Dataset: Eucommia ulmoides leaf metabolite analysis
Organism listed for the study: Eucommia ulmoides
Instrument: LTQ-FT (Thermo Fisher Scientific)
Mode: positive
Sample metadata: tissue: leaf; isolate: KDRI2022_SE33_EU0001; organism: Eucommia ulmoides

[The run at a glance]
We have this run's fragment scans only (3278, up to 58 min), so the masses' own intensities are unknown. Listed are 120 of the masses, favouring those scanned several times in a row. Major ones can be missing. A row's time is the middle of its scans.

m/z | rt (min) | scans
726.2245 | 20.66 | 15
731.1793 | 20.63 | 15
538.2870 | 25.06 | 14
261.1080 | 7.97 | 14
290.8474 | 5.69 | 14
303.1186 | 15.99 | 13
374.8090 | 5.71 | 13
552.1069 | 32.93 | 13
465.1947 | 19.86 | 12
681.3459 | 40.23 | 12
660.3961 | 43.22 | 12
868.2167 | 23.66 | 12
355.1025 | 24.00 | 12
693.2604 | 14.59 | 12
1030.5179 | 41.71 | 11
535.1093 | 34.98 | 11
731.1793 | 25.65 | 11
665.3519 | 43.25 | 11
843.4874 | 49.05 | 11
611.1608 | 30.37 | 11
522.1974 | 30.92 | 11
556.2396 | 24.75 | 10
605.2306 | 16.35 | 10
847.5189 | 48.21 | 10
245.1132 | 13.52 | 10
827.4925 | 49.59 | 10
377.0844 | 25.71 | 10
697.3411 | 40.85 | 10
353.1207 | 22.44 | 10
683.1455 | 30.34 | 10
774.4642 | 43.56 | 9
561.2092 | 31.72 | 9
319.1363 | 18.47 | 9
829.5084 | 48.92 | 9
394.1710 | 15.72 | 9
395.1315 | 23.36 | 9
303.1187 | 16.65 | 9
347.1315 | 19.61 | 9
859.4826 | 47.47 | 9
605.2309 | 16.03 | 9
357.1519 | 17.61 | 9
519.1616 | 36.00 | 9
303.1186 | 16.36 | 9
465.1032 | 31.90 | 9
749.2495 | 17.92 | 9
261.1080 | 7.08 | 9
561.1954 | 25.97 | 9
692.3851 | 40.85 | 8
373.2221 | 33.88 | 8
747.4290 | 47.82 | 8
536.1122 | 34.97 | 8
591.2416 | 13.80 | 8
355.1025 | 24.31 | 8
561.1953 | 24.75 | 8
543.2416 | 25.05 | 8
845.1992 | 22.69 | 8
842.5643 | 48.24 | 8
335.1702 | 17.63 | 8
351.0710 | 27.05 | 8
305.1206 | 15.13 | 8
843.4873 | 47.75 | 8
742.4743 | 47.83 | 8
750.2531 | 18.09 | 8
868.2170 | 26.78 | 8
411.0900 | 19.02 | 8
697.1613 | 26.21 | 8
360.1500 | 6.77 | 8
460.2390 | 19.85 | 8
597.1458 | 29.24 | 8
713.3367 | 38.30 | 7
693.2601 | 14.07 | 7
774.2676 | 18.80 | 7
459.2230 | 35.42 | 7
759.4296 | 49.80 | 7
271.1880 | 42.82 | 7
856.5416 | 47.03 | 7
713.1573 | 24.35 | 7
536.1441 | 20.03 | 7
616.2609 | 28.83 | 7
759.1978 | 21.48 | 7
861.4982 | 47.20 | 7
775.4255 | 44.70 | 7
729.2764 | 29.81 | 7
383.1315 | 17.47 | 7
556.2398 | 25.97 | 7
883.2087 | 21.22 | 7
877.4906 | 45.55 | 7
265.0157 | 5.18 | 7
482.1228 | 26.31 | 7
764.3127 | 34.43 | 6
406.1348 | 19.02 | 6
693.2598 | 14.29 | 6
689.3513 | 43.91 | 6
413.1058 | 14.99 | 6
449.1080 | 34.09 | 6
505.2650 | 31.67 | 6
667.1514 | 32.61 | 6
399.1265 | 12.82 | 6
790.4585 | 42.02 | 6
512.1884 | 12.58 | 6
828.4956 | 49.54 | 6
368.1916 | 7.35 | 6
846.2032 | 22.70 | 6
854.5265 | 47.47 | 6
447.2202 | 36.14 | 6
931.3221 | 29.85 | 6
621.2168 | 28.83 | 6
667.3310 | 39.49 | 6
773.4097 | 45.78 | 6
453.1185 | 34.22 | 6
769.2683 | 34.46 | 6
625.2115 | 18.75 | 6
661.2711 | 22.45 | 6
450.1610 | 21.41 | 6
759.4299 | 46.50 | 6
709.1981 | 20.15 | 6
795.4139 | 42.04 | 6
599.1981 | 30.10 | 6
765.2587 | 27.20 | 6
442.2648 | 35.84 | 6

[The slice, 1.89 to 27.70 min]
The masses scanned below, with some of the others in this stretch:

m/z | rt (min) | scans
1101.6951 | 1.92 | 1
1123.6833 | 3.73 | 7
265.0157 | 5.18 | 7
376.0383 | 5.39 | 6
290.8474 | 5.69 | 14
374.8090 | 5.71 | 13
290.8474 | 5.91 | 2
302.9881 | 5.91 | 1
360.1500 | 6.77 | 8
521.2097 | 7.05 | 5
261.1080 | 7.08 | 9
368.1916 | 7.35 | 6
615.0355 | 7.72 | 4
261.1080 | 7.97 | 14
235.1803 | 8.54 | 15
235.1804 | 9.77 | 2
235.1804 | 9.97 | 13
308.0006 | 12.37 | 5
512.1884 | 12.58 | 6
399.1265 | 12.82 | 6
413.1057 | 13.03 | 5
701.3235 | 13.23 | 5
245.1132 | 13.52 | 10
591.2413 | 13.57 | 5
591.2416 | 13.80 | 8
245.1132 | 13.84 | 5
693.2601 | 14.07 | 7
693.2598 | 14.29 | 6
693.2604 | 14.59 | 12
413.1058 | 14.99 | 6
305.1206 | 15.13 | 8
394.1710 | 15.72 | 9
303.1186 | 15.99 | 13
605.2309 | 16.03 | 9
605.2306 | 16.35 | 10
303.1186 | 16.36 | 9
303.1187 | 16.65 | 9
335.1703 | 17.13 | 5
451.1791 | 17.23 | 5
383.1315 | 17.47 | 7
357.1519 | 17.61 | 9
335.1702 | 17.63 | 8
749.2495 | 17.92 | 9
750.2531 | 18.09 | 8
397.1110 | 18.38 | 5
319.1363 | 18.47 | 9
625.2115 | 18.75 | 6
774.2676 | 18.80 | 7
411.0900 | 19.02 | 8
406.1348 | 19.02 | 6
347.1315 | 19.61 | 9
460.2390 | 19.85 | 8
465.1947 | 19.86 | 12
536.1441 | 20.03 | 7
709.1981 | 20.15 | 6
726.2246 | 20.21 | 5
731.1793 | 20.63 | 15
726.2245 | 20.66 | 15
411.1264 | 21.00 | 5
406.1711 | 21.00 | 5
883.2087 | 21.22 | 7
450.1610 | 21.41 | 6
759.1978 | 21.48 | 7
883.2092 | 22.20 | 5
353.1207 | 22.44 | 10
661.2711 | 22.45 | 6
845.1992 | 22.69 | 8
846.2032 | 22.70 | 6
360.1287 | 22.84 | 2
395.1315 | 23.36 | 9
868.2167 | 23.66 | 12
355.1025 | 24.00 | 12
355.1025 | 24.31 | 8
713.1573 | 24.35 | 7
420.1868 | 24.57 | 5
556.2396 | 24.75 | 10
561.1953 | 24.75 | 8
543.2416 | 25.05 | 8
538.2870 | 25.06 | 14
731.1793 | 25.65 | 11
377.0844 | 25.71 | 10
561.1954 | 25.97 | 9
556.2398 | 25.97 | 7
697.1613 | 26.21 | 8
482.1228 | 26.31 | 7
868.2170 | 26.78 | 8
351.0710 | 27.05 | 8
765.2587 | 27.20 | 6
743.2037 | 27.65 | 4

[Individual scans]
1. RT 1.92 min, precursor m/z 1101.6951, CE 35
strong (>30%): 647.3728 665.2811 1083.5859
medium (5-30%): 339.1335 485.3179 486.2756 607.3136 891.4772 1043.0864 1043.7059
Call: Tentatively Aureobasidin A, CCC(C)C1NC(=O)C2CCCN2C(=O)C(Cc2ccccc2)N(C)C(=O)C(Cc2ccccc2)NC(=O)C(C(C)C)N(C)C(=O)C(C(C)CC)OC(=O)C(C(C)(C)O)N(C)C(=O)C(CC(C)C)NC(=O)C(C(C)C)N(C)C1=O or a related isomer (C60H92N8O11, [M+H]+).
Peak assignments:
665.2811 = C34H41N4O10+

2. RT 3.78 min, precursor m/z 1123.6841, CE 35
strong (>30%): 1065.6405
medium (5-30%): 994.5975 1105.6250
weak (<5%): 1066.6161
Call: Best ion formula, uncertain: C60H92N8NaO11+.

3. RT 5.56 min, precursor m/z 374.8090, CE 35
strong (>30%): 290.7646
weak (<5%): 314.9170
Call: Reads as inorganic or metal-containing ion.

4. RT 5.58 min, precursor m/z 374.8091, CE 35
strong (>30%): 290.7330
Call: Reads as inorganic or metal-containing ion.

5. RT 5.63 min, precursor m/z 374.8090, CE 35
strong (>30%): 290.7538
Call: Reads as inorganic or metal-containing ion.

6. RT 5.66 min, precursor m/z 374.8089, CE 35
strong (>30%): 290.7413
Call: Reads as inorganic or metal-containing ion.

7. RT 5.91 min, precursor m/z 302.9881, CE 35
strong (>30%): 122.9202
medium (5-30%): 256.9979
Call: Reads as inorganic or metal-containing ion.

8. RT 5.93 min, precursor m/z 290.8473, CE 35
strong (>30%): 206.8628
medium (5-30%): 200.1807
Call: Reads as inorganic or metal-containing ion.

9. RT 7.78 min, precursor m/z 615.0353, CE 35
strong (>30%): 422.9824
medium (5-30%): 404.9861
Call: Reads as inorganic or metal-containing ion.

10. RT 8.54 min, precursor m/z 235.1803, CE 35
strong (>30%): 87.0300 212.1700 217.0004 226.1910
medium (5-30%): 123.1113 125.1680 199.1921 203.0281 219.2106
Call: Best ion formula, uncertain: C14H23N2O+. Much of the strong signal is not assigned to this ion.

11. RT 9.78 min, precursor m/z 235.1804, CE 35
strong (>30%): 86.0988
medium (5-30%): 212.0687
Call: Best ion formula, uncertain: C14H23N2O+. Much of the strong signal is not assigned to this ion. The spectrum may be mixed.

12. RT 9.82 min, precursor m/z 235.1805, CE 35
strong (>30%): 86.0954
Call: Best ion formula, uncertain: C14H23N2O+.
Peak assignments:
86.0954 = C5H12N+

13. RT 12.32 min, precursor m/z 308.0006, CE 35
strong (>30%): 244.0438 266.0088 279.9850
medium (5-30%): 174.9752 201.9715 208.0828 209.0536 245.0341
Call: Reads as inorganic or metal-containing ion. This scan alone may not settle the call.

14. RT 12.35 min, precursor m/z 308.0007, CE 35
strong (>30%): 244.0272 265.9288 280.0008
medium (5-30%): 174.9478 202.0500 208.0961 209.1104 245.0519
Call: Reads as inorganic or metal-containing ion. This scan alone may not settle the call.

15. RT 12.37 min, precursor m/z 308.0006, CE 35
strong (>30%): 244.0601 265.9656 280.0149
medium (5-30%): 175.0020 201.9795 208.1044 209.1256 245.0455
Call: Reads as inorganic or metal-containing ion. This scan alone may not settle the call.

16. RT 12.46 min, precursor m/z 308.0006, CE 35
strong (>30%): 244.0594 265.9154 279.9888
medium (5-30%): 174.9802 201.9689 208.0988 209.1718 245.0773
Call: Reads as inorganic or metal-containing ion. This scan alone may not settle the call.

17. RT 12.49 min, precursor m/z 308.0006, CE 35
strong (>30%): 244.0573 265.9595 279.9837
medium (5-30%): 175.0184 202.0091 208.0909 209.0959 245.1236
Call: Reads as inorganic or metal-containing ion.

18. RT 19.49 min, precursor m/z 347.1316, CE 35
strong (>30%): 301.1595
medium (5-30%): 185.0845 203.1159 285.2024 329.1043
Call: The ion is C13H24NaO9+. This scan alone may not settle the call. Much of the strong signal is not assigned to this ion.

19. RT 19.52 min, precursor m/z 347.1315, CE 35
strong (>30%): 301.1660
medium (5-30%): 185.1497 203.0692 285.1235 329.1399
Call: The ion is C13H24NaO9+. This scan alone may not settle the call. Much of the strong signal is not assigned to this ion.

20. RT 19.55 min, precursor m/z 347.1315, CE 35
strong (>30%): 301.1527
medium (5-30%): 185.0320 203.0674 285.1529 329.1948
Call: The ion is C13H24NaO9+. This scan alone may not settle the call. Much of the strong signal is not assigned to this ion.

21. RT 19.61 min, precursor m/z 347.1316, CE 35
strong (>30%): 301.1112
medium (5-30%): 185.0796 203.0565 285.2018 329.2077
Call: The ion is C13H24NaO9+. This scan alone may not settle the call. Much of the strong signal is not assigned to this ion.

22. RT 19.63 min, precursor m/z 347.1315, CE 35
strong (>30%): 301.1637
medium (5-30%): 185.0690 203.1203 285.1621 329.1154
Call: The ion is C13H24NaO9+. This scan alone may not settle the call. Much of the strong signal is not assigned to this ion.

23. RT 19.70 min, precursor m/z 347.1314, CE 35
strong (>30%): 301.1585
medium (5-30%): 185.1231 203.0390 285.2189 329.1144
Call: The ion is C13H24NaO9+. This scan alone may not settle the call. Much of the strong signal is not assigned to this ion.

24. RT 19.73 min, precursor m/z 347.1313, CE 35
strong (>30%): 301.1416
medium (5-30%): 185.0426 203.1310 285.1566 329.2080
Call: The ion is C13H24NaO9+. This scan alone may not settle the call. Much of the strong signal is not assigned to this ion.

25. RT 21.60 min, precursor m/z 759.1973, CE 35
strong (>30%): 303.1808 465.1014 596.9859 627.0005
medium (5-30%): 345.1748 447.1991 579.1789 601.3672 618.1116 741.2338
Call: Best ion formula, uncertain: C32H39O21+.
Structure candidates, most likely first:
Delphinidin 5-O-glucoside 3-O-sambubioside, OCC1OC(Oc2cc(O)cc3[o+]c(-c4cc(O)c(O)c(O)c4)c(OC4OC(CO)C(O)C(O)C4OC4OCC(O)C(O)C4O)cc23)C(O)C(O)C1O as [M]+, p=0.13
Peltatoside 7-O-beta-glucopyranoside, O=c1c(OC2OC(COC3OCC(O)C(O)C3O)C(O)C(O)C2O)c(-c2ccc(O)c(O)c2)oc2cc(OC3OC(CO)C(O)C(O)C3O)cc(O)c12 as [M+H]+, p=0.08
something else, p=0.79
Peak assignments:
465.1014 = C21H21O12+
345.1748 = C13H29O10+
303.1808 = C15H27O6+

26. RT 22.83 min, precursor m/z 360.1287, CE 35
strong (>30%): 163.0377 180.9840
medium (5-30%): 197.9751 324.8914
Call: Best ion formula, uncertain: C15H22NO9+.
Peak assignments:
163.0377 = C9H7O3+

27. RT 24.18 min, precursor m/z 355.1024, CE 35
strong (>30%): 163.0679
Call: The ion is C16H19O9+. This scan alone may not settle the call. Much of the strong signal is not assigned to this ion.

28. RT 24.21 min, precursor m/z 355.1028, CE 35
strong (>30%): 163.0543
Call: Likely Chlorogenic Acid, O=C(C=Cc1ccc(O)c(O)c1)OC1CC(O)(C(=O)O)CC(O)C1O or a close isomer (C16H18O9, [M+H]+). This scan alone may not settle the call.
Structure candidates for C16H18O9 [M+H]+, most likely first:
Chlorogenic Acid, O=C(C=Cc1ccc(O)c(O)c1)OC1CC(O)(C(=O)O)CC(O)C1O, p=0.43
Cryptochlorogenic acid, O=C(C=Cc1ccc(O)c(O)c1)OC1C(O)CC(O)(C(=O)O)CC1O, p=0.10
1-Caffeoylquinic acid, O=C(C=Cc1ccc(O)c(O)c1)OC1(C(=O)O)CC(O)C(O)C(O)C1, p=0.08
O=C(C=Cc1ccc(O)c(O)c1)OC1CC(O)C(C(=O)O)C(O)C1O, p=0.03
O=C(C=Cc1ccc(O)c(O)c1)OC(=O)C1(O)CC(O)C(O)C(O)C1, p=0.03
something else, p=0.33
Peak assignments:
163.0543 = C13H7+

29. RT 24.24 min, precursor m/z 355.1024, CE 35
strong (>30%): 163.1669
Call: The ion is C16H19O9+. This scan alone may not settle the call. Much of the strong signal is not assigned to this ion.

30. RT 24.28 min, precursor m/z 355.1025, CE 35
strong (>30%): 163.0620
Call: The ion is C16H19O9+. This scan alone may not settle the call. Much of the strong signal is not assigned to this ion.

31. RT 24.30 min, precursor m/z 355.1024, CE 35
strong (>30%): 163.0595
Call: Likely Chlorogenic Acid, O=C(C=Cc1ccc(O)c(O)c1)OC1CC(O)(C(=O)O)CC(O)C1O or a close isomer (C16H18O9, [M+H]+). This scan alone may not settle the call.
Structure candidates for C16H18O9 [M+H]+, most likely first:
Chlorogenic Acid, O=C(C=Cc1ccc(O)c(O)c1)OC1CC(O)(C(=O)O)CC(O)C1O, p=0.43
Cryptochlorogenic acid, O=C(C=Cc1ccc(O)c(O)c1)OC1C(O)CC(O)(C(=O)O)CC1O, p=0.10
1-Caffeoylquinic acid, O=C(C=Cc1ccc(O)c(O)c1)OC1(C(=O)O)CC(O)C(O)C(O)C1, p=0.08
O=C(C=Cc1ccc(O)c(O)c1)OC1CC(O)C(C(=O)O)C(O)C1O, p=0.03
O=C(C=Cc1ccc(O)c(O)c1)OC(=O)C1(O)CC(O)C(O)C(O)C1, p=0.03
something else, p=0.33
Peak assignments:
163.0595 = C6H11O5+

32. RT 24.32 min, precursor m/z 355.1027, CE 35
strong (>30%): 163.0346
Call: The ion is C16H19O9+. This scan alone may not settle the call. Much of the strong signal is not assigned to this ion.

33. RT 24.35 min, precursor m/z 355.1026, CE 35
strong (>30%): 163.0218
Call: The ion is C16H19O9+. This scan alone may not settle the call. Much of the strong signal is not assigned to this ion.

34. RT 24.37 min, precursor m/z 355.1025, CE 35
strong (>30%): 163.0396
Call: [M+H]+ of C16H18O9; best candidate, uncertain: Chlorogenic Acid, O=C(C=Cc1ccc(O)c(O)c1)OC1CC(O)(C(=O)O)CC(O)C1O.
Structure candidates for C16H18O9 [M+H]+, most likely first:
Chlorogenic Acid, O=C(C=Cc1ccc(O)c(O)c1)OC1CC(O)(C(=O)O)CC(O)C1O, p=0.50
Cryptochlorogenic acid, O=C(C=Cc1ccc(O)c(O)c1)OC1C(O)CC(O)(C(=O)O)CC1O, p=0.12
1-Caffeoylquinic acid, O=C(C=Cc1ccc(O)c(O)c1)OC1(C(=O)O)CC(O)C(O)C(O)C1, p=0.09
O=C(C=Cc1ccc(O)c(O)c1)OC1CC(O)C(C(=O)O)C(O)C1O, p=0.04
O=C(C=Cc1ccc(O)c(O)c1)OC(=O)C1(O)CC(O)C(O)C(O)C1, p=0.04
something else, p=0.21
Peak assignments:
163.0396 = C9H7O3+

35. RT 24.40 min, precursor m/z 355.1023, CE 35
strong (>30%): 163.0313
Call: The ion is C16H19O9+. This scan alone may not settle the call. Much of the strong signal is not assigned to this ion.

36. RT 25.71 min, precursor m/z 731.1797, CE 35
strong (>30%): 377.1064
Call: Best ion formula, uncertain: C32H36NaO18+.

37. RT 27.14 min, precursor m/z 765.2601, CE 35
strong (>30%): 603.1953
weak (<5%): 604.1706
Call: Tentatively Eleutheroside E, COc1cc(C2OCC3C(c4cc(OC)c(OC5OC(CO)C(O)C(O)C5O)c(OC)c4)OCC23)cc(OC)c1OC1OC(CO)C(O)C(O)C1O or a related isomer (C34H46O18, [M+Na]+).

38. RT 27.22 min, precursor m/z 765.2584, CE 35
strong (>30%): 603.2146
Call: Tentatively Eleutheroside E, COc1cc(C2OCC3C(c4cc(OC)c(OC5OC(CO)C(O)C(O)C5O)c(OC)c4)OCC23)cc(OC)c1OC1OC(CO)C(O)C(O)C1O or a related isomer (C34H46O18, [M+Na]+).

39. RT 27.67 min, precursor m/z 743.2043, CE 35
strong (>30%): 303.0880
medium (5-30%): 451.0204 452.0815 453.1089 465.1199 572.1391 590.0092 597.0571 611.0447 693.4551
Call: Best ion formula, uncertain: C32H39O20+.
Peak assignments:
465.1199 = C18H25O14+
453.1089 = C13H25O17+
303.0880 = C16H15O6+

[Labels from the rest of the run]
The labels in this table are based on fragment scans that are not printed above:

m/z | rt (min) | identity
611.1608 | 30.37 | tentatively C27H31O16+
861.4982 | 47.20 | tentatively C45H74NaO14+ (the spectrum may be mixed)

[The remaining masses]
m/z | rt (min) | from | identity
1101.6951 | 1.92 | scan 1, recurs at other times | tentatively Aureobasidin A or an isomer, C60H92N8O11 [M+H]+ (perhaps background, or a peak's tail)
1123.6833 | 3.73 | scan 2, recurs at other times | tentatively C60H92N8NaO11+ (perhaps background, or a peak's tail)
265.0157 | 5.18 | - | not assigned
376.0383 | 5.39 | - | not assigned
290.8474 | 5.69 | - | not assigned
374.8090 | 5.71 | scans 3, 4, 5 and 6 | probably an inorganic or metal-containing ion
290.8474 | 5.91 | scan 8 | probably an inorganic or metal-containing ion
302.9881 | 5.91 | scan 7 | probably an inorganic or metal-containing ion
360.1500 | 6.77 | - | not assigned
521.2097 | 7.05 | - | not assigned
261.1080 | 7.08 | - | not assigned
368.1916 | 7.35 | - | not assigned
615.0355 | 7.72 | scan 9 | probably an inorganic or metal-containing ion
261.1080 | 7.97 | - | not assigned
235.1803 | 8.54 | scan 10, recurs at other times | tentatively C14H23N2O+ (the spectrum may be mixed) (perhaps background, or a peak's tail)
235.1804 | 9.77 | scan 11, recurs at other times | tentatively C14H23N2O+ (the spectrum may be mixed) (perhaps background, or a peak's tail)
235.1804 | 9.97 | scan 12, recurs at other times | tentatively C14H23N2O+ (perhaps background, or a peak's tail)
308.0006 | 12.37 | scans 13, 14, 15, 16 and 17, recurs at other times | probably an inorganic or metal-containing ion (perhaps background, or a peak's tail)
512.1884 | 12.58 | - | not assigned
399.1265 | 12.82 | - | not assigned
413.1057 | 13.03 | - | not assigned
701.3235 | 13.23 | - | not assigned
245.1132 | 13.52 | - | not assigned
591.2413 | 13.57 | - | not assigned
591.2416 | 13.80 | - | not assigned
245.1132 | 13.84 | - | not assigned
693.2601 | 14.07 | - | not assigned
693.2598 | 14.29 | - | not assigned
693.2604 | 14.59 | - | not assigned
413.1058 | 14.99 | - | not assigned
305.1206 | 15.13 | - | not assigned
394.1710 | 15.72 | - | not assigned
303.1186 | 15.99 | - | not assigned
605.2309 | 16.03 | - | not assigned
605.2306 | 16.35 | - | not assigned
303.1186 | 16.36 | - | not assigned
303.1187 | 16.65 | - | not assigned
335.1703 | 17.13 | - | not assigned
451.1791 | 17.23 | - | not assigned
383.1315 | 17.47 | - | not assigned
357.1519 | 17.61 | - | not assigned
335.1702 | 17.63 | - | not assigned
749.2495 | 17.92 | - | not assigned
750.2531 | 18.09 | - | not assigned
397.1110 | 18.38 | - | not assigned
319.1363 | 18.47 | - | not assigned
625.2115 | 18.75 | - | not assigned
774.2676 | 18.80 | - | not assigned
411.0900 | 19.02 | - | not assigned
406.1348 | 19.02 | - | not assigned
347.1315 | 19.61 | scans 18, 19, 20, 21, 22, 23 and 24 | probably C13H24NaO9+ (the spectrum may be mixed)
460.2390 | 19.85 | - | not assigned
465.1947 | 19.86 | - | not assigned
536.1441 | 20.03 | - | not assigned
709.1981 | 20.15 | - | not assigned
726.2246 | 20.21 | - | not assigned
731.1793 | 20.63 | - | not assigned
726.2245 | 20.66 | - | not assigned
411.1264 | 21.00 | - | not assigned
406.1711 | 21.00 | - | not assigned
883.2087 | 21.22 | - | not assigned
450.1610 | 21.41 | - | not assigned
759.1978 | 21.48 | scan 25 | tentatively C32H39O21+
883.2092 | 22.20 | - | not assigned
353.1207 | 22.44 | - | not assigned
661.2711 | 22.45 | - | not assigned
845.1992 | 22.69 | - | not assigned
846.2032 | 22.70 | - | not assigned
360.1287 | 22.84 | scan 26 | tentatively C15H22NO9+
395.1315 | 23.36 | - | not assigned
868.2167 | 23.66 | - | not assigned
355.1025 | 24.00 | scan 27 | probably C16H19O9+ (the spectrum may be mixed)
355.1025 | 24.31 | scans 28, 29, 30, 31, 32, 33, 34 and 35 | likely Chlorogenic Acid or an isomer, C16H18O9 [M+H]+
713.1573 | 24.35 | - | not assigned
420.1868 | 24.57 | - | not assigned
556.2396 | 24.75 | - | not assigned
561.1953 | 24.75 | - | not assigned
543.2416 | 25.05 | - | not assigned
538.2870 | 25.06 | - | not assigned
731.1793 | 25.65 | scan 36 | tentatively C32H36NaO18+
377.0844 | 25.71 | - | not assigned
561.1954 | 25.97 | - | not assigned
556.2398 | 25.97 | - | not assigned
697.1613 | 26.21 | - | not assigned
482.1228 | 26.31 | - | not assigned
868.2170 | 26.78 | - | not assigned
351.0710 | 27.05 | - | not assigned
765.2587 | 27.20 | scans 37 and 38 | tentatively Eleutheroside E or an isomer, C34H46O18 [M+Na]+
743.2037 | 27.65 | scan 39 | tentatively C32H39O20+
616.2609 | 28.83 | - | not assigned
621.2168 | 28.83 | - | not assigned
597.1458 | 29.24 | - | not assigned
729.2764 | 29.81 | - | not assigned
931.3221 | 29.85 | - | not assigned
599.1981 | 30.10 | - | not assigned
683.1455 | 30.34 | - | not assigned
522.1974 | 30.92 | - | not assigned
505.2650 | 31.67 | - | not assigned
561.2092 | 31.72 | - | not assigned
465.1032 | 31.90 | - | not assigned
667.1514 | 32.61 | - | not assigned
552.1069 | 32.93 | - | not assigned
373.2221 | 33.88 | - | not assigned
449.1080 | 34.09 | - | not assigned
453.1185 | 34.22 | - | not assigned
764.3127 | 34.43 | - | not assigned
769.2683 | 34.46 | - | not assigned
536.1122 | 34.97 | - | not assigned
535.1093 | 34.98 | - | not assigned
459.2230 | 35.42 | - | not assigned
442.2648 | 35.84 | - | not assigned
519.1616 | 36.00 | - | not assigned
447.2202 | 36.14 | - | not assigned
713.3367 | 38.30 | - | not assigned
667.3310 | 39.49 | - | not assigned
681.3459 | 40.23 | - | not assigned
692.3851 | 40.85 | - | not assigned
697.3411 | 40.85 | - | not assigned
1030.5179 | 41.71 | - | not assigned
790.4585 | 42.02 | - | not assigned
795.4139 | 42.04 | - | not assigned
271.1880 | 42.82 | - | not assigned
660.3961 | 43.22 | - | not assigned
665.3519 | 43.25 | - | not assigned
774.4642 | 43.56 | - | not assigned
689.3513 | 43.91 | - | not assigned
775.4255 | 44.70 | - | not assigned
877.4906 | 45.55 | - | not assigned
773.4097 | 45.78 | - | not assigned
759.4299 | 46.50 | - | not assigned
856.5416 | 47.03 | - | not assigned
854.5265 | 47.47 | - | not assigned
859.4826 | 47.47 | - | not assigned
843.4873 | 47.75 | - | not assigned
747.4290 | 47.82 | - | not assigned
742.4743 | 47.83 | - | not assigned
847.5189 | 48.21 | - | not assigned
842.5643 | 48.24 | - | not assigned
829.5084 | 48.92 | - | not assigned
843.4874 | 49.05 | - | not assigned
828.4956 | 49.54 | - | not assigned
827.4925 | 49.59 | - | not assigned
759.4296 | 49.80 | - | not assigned